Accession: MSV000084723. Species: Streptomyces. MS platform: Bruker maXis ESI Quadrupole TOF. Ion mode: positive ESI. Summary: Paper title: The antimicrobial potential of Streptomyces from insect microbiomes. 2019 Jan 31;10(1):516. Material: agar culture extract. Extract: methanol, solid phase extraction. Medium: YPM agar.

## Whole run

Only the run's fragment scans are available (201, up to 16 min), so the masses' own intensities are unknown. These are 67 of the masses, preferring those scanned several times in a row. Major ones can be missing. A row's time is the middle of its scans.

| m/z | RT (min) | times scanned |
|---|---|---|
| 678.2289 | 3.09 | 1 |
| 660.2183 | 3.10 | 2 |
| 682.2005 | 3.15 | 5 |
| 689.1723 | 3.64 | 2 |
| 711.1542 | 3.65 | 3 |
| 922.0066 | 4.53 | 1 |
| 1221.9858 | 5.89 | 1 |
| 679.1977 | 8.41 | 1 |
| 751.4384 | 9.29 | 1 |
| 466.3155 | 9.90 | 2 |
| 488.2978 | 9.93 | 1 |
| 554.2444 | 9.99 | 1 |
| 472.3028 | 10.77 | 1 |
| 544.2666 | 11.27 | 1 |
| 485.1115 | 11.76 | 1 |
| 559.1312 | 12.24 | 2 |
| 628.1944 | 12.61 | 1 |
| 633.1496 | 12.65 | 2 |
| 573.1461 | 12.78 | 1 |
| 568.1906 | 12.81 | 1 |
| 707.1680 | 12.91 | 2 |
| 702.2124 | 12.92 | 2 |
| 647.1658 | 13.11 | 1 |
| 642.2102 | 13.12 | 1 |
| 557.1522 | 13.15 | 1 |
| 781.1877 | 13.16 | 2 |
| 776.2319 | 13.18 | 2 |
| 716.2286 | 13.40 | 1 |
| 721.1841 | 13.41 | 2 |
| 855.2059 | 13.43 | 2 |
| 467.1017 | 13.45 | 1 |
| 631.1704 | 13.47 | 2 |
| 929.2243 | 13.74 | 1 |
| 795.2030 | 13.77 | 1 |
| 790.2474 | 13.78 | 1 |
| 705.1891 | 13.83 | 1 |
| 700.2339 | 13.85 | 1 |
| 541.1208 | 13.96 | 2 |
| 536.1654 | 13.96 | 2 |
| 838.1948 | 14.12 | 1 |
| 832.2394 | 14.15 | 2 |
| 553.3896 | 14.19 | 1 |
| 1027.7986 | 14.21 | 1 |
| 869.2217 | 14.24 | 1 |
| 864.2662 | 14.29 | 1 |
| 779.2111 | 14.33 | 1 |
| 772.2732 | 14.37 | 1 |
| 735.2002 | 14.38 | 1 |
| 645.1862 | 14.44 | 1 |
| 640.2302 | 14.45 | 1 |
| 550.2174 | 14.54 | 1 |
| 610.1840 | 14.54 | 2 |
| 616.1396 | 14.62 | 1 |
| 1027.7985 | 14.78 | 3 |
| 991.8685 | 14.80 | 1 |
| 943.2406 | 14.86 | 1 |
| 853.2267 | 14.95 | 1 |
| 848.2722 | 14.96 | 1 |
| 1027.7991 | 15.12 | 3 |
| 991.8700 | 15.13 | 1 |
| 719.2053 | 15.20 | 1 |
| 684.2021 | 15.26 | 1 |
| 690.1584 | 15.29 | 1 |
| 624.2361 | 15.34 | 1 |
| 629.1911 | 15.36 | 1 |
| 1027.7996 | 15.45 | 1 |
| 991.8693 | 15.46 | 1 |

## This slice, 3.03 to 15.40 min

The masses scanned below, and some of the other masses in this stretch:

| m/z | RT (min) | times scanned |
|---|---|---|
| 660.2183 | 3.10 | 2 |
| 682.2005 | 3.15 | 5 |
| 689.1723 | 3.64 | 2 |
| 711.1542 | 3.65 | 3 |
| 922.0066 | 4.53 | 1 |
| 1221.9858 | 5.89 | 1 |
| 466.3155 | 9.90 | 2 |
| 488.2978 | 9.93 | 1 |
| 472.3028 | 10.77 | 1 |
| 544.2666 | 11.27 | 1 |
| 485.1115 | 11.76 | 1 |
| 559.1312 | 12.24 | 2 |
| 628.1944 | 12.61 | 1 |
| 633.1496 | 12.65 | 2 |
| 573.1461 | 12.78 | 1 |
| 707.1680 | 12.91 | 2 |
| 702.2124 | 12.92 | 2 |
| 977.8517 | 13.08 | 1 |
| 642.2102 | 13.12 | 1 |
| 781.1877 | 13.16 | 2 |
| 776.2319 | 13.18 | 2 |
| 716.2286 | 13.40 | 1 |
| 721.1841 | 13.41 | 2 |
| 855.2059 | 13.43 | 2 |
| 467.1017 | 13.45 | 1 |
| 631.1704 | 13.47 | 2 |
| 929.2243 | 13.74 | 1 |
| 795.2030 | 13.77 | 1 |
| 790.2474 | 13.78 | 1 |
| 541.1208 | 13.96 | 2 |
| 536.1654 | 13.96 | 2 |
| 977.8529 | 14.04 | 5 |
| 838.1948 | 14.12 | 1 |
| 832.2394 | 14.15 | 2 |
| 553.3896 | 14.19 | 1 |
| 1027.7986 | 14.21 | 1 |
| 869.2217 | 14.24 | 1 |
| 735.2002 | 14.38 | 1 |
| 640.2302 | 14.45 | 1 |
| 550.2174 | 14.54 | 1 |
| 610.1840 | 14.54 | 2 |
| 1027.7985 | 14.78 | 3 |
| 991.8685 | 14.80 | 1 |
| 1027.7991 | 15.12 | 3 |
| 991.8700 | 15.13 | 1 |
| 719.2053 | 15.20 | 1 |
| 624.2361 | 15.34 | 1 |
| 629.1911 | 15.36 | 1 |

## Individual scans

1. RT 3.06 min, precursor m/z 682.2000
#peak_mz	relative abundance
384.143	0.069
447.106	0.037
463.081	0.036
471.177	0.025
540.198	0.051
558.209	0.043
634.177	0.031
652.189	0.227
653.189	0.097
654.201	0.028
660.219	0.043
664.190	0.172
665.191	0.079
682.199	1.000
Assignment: Formula only (level 4): ion C28H35F3NO15+; adduct uncertain.
Assigned peaks:
  682.199: precursor
  664.190: C28H33F3NO14+ (H2O lost)
  654.201: C27H35F3NO14+ (CO lost)
  652.189: C27H33F3NO14+ (CH2O lost)
  634.177: C27H31F3NO13+ (CH4O2 lost)
  447.106: C19H21F2O10+

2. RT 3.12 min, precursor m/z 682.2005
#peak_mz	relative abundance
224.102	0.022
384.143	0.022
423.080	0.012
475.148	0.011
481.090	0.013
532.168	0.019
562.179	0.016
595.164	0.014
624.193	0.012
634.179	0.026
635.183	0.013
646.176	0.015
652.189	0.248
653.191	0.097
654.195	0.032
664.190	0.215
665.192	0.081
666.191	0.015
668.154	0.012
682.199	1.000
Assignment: C28H33FN5O14+ fits the precursor's mass; [M+H]+ of C28H32FN5O14. Structure not assigned.
Assigned peaks:
  682.199: precursor
  664.190: C28H31FN5O13+ (H2O lost)
  652.189: C27H31FN5O13+ (CH2O lost)
  646.176: C28H29FN5O12+ (2 H2O lost)
  634.179: C27H29FN5O12+ (CH4O2 lost)

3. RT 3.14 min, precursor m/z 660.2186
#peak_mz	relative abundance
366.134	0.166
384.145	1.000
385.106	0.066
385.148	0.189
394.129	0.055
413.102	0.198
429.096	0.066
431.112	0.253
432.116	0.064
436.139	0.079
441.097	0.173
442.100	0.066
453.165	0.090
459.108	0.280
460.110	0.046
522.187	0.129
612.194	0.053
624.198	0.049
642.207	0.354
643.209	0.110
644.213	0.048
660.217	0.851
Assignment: Ranked ion formulas (unconfirmed): C31H38N3O11S+ 0.18; C37H35NNaO9+ 0.17; C34H34N3O11+ 0.13.

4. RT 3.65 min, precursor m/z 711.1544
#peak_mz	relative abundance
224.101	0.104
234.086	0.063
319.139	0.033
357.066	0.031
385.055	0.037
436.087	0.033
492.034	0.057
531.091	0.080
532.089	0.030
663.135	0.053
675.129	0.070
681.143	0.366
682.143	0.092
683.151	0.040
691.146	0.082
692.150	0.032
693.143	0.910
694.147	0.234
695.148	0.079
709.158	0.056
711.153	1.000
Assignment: Precursor loses H2O to 693.143, CH2O to 681.143.

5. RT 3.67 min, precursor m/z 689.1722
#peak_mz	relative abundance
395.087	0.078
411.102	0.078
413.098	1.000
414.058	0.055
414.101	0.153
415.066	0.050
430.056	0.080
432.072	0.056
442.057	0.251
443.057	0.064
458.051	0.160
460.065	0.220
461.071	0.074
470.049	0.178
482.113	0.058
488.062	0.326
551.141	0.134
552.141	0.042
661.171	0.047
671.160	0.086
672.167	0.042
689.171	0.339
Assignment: Ranked ion formulas (unconfirmed): C32H33O17+ 0.50.

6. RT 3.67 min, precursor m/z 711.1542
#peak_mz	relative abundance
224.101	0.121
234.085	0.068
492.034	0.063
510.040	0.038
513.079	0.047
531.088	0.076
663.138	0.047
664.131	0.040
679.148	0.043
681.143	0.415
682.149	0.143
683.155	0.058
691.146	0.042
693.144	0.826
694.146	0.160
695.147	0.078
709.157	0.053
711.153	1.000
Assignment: Best formula C26H31FN2O20 as [M+H]+; not identified further.
Assigned peaks:
  711.153: precursor
  693.144: C26H30FN2O19+ (H2O lost)
  691.146: C26H31N2O20+ (HF lost)
  683.155: C25H32FN2O19+ (CO lost)
  681.143: C25H30FN2O19+ (CH2O lost)
  679.148: C25H31N2O20+ (CHF lost)

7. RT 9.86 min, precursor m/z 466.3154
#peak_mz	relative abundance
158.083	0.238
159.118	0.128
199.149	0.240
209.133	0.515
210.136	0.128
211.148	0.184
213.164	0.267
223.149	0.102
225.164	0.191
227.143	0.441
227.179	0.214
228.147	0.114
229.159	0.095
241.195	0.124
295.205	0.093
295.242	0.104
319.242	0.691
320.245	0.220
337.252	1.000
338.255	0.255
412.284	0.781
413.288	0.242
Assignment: Level 3: C26H43NO6 | [M+H]+ | glycocholic acid or isomer | CC(CCC(=O)NCC(=O)O)C1CCC2C3C(O)CC4CC(O)CCC4(C)C3CC(O)C12C.
Assigned peaks:
  412.284: C26H38NO3+ (3 H2O lost)
  337.252: C24H33O+
  319.242: C24H31+
  241.195: C18H25+
  229.159: C16H21O+
  227.179: C17H23+
  227.143: C16H19O+
  225.164: C17H21+
  223.149: C17H19+
  213.164: C16H21+
  211.148: C16H19+
  209.133: C16H17+
  199.149: C15H19+
  159.118: C12H15+
  158.083: C7H12NO3+

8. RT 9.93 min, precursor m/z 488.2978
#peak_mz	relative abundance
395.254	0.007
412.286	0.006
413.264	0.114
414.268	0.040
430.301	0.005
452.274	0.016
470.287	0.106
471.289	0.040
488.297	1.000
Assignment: Elutes with scan 7, and the two masses fit one molecule, C26H43NO6, as [M+H]+ there and [M+Na]+ here. [M+Na]+ of C26H43NO6; probably glycocholic acid, CC(CCC(=O)NCC(=O)O)C1CCC2C3C(O)CC4CC(O)CCC4(C)C3CC(O)C12C or a near isomer. (p = 0.81). Likely class: Steroids and steroid derivatives.
Possible structures for C26H43NO6 [M+Na]+ (probability):
  glycocholic acid, CC(CCC(=O)NCC(=O)O)C1CCC2C3C(O)CC4CC(O)CCC4(C)C3CC(O)C12C, p=39%
  CC(CCC(=O)NCC(=O)O)C1CCC2C3CC(O)C4CC(O)CCC4(C)C3CC(O)C12C, p=11%
  CC(CCC(=O)NCC(=O)O)C1CCC2C3(O)CCC4CC(O)CCC4(C)C3CC(O)C12C, p=5%
  something else, p=45%
Assigned peaks:
  488.297: precursor
  470.287: C26H41NNaO5+ (H2O lost)
  430.301: C26H40NO4+
  413.264: C24H38NaO4+ (C2H5NO2 lost)
  395.254: C24H36NaO3+ (C2H7NO3 lost)

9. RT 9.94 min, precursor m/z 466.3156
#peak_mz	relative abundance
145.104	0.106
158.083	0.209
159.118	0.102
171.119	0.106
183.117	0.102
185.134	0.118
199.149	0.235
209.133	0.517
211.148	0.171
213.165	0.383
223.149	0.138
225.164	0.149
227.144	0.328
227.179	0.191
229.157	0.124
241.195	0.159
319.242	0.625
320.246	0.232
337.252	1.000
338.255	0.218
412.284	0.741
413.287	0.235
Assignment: Elutes with scan 8, and the two masses fit one molecule, C26H43NO6, as [M+Na]+ there and [M+H]+ here. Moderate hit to glycocholic acid, CC(CCC(=O)NCC(=O)O)C1CCC2C3C(O)CC4CC(O)CCC4(C)C3CC(O)C12C; C26H43NO6 as [M+H]+. The formula is firmer than the structure. The spectrum does not separate it from glycohyocholic acid (CC(CCC(=O)NCC(=O)O)C1CCC2C3C(O)C(O)C4CC(O)CCC4(C)C3CCC12C).
Assigned peaks:
  412.284: C26H38NO3+ (3 H2O lost)
  337.252: C24H33O+
  319.242: C24H31+
  241.195: C18H25+
  229.157: C16H21O+
  227.144: C16H19O+
  225.164: C17H21+
  223.149: C17H19+
  213.165: C16H21+
  211.148: C16H19+
  209.133: C16H17+
  199.149: C15H19+
  185.134: C14H17+
  183.117: C14H15+
  171.119: C13H15+
  159.118: C12H15+
  158.083: C7H12NO3+
  145.104: C11H13+

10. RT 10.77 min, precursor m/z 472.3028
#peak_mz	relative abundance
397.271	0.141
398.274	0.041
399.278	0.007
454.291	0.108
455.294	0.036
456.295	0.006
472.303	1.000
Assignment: Tentatively glycodeoxycholic acid, CC(CCC(=O)NCC(=O)O)C1CCC2C3CCC4CC(O)CCC4(C)C3CC(O)C12C (C26H43NO5, [M+Na]+). (p = 0.68).
Possible structures for C26H43NO5 [M+Na]+ (probability):
  glycodeoxycholic acid, CC(CCC(=O)NCC(=O)O)C1CCC2C3CCC4CC(O)CCC4(C)C3CC(O)C12C, p=68%
  Glycoursodeoxycholic acid, CC(CCC(=O)NCC(=O)O)C1CCC2C3C(O)CC4CC(O)CCC4(C)C3CCC12C, p=4%
  Glycohyodeoxycholic acid, CC(CCC(=O)NCC(=O)O)C1CCC2C3CC(O)C4CC(O)CCC4(C)C3CCC12C, p=4%
  something else, p=24%
Assigned peaks:
  472.303: precursor
  454.291: C26H41NNaO4+ (H2O lost)
  397.271: C24H38NaO3+ (C2H5NO2 lost)

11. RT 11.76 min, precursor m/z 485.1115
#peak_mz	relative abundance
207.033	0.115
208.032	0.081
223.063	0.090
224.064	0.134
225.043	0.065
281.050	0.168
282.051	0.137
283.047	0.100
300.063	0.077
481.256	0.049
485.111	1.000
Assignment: Likely siloxane background ion. (p = 0.95)

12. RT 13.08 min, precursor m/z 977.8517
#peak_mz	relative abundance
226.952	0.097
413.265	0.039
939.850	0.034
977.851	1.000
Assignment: Likely siloxane background ion. A better scan would help confirm this. (p = 0.93)

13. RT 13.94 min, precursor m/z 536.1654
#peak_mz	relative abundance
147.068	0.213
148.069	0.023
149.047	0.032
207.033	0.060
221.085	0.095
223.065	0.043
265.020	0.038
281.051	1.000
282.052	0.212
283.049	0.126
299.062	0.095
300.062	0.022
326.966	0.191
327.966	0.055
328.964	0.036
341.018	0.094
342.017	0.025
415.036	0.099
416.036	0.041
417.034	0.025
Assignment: Likely siloxane background ion. (p = 0.95)

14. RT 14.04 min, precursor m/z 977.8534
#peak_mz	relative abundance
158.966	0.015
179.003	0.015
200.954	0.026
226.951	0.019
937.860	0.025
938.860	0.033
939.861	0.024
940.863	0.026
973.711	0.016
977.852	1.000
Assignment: Likely siloxane background ion. A better scan would help confirm this. (p = 0.93)

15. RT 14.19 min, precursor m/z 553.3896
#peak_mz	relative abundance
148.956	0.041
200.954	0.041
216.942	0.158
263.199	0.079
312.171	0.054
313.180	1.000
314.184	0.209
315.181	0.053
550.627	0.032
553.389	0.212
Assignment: Best ion formula, uncertain: C30H58NaO5S+. (p = 0.71).
Possible structures for C30H58O5S [M+Na]+ (probability):
  Didodecyl 3,3'-sulphinylbispropionate, CCCCCCCCCCCCOC(=O)CC[S+]([O-])CCC(=O)OCCCCCCCCCCCC, p=37%
  something else, p=63%
Assigned peaks:
  553.389: precursor
  313.180: C15H30NaO3S+

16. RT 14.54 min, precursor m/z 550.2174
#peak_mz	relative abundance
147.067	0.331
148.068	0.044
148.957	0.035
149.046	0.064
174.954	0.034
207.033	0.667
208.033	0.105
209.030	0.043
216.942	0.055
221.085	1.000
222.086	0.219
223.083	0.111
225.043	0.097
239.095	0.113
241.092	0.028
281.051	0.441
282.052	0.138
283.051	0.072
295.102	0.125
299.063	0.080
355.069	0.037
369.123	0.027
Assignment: Likely siloxane background ion. (p = 0.95)

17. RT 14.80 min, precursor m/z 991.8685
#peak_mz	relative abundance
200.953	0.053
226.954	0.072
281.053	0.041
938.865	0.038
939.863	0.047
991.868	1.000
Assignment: Likely siloxane background ion. A better scan would help confirm this. (p = 0.92)

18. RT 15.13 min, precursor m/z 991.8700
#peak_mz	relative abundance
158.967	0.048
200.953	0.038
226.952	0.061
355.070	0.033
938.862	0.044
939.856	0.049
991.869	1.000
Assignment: Likely siloxane background ion. A better scan would help confirm this. (p = 0.91)

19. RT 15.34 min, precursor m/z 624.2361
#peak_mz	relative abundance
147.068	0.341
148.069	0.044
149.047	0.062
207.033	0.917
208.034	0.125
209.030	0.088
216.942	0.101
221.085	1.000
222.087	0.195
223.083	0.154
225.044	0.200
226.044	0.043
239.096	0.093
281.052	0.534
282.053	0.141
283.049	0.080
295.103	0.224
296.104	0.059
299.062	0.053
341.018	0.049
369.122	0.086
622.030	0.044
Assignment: Likely siloxane background ion. (p = 0.95)

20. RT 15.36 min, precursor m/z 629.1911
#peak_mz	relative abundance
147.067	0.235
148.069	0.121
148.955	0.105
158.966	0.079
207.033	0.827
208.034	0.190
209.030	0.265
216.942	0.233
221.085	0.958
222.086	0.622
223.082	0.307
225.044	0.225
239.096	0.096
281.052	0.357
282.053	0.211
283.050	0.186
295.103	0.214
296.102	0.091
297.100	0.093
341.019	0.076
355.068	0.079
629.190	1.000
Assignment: Likely siloxane background ion. (p = 0.95)

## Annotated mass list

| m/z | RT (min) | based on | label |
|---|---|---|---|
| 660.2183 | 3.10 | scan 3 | unassigned |
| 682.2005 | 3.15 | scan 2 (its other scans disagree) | probably C28H32FN5O14 [M+H]+ |
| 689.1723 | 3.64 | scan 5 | unassigned |
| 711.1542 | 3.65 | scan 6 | probably C26H31FN2O20 [M+H]+ |
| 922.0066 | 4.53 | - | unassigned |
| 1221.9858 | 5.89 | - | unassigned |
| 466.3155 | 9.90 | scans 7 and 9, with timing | probably [M+H]+ of the molecule that gives 488.2978 (likely glycocholic acid or an isomer) |
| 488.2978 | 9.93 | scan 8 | likely glycocholic acid or an isomer, C26H43NO6 [M+Na]+ |
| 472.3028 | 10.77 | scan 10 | tentatively glycodeoxycholic acid, C26H43NO5 [M+Na]+ |
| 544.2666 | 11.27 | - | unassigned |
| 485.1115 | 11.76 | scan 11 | probably a siloxane background ion |
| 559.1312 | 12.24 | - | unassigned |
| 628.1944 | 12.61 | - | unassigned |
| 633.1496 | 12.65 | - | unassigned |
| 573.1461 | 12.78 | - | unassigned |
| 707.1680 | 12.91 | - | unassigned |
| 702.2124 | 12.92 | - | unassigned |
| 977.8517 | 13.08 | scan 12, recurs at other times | probably a siloxane background ion (perhaps background, or a peak's tail) |
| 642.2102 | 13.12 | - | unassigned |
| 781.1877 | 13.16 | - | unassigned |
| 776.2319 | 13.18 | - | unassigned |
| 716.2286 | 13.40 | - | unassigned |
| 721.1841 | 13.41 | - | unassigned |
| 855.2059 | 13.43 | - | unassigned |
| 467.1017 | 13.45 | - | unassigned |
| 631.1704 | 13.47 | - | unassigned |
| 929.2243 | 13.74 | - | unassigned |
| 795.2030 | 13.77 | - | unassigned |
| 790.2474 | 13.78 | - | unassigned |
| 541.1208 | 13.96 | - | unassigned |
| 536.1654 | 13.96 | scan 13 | probably a siloxane background ion |
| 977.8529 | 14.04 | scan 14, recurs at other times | probably a siloxane background ion (perhaps background, or a peak's tail) |
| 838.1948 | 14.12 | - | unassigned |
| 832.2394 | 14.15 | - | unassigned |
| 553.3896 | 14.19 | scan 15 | tentatively C30H58NaO5S+ |
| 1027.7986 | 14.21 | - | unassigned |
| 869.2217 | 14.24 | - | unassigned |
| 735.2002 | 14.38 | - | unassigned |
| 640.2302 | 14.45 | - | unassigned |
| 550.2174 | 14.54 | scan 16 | probably a siloxane background ion |
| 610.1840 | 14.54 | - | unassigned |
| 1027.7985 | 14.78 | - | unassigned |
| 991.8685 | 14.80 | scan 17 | probably a siloxane background ion |
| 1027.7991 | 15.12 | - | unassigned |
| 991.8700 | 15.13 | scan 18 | probably a siloxane background ion |
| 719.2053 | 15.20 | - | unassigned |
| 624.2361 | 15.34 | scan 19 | probably a siloxane background ion |
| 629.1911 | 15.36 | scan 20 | probably a siloxane background ion |

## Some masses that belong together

- At 9.93 min, 2 masses probably come from one molecule, likely glycocholic acid or an isomer (C26H43NO6): 488.2978 [M+Na]+ and 466.3155 [M+H]+.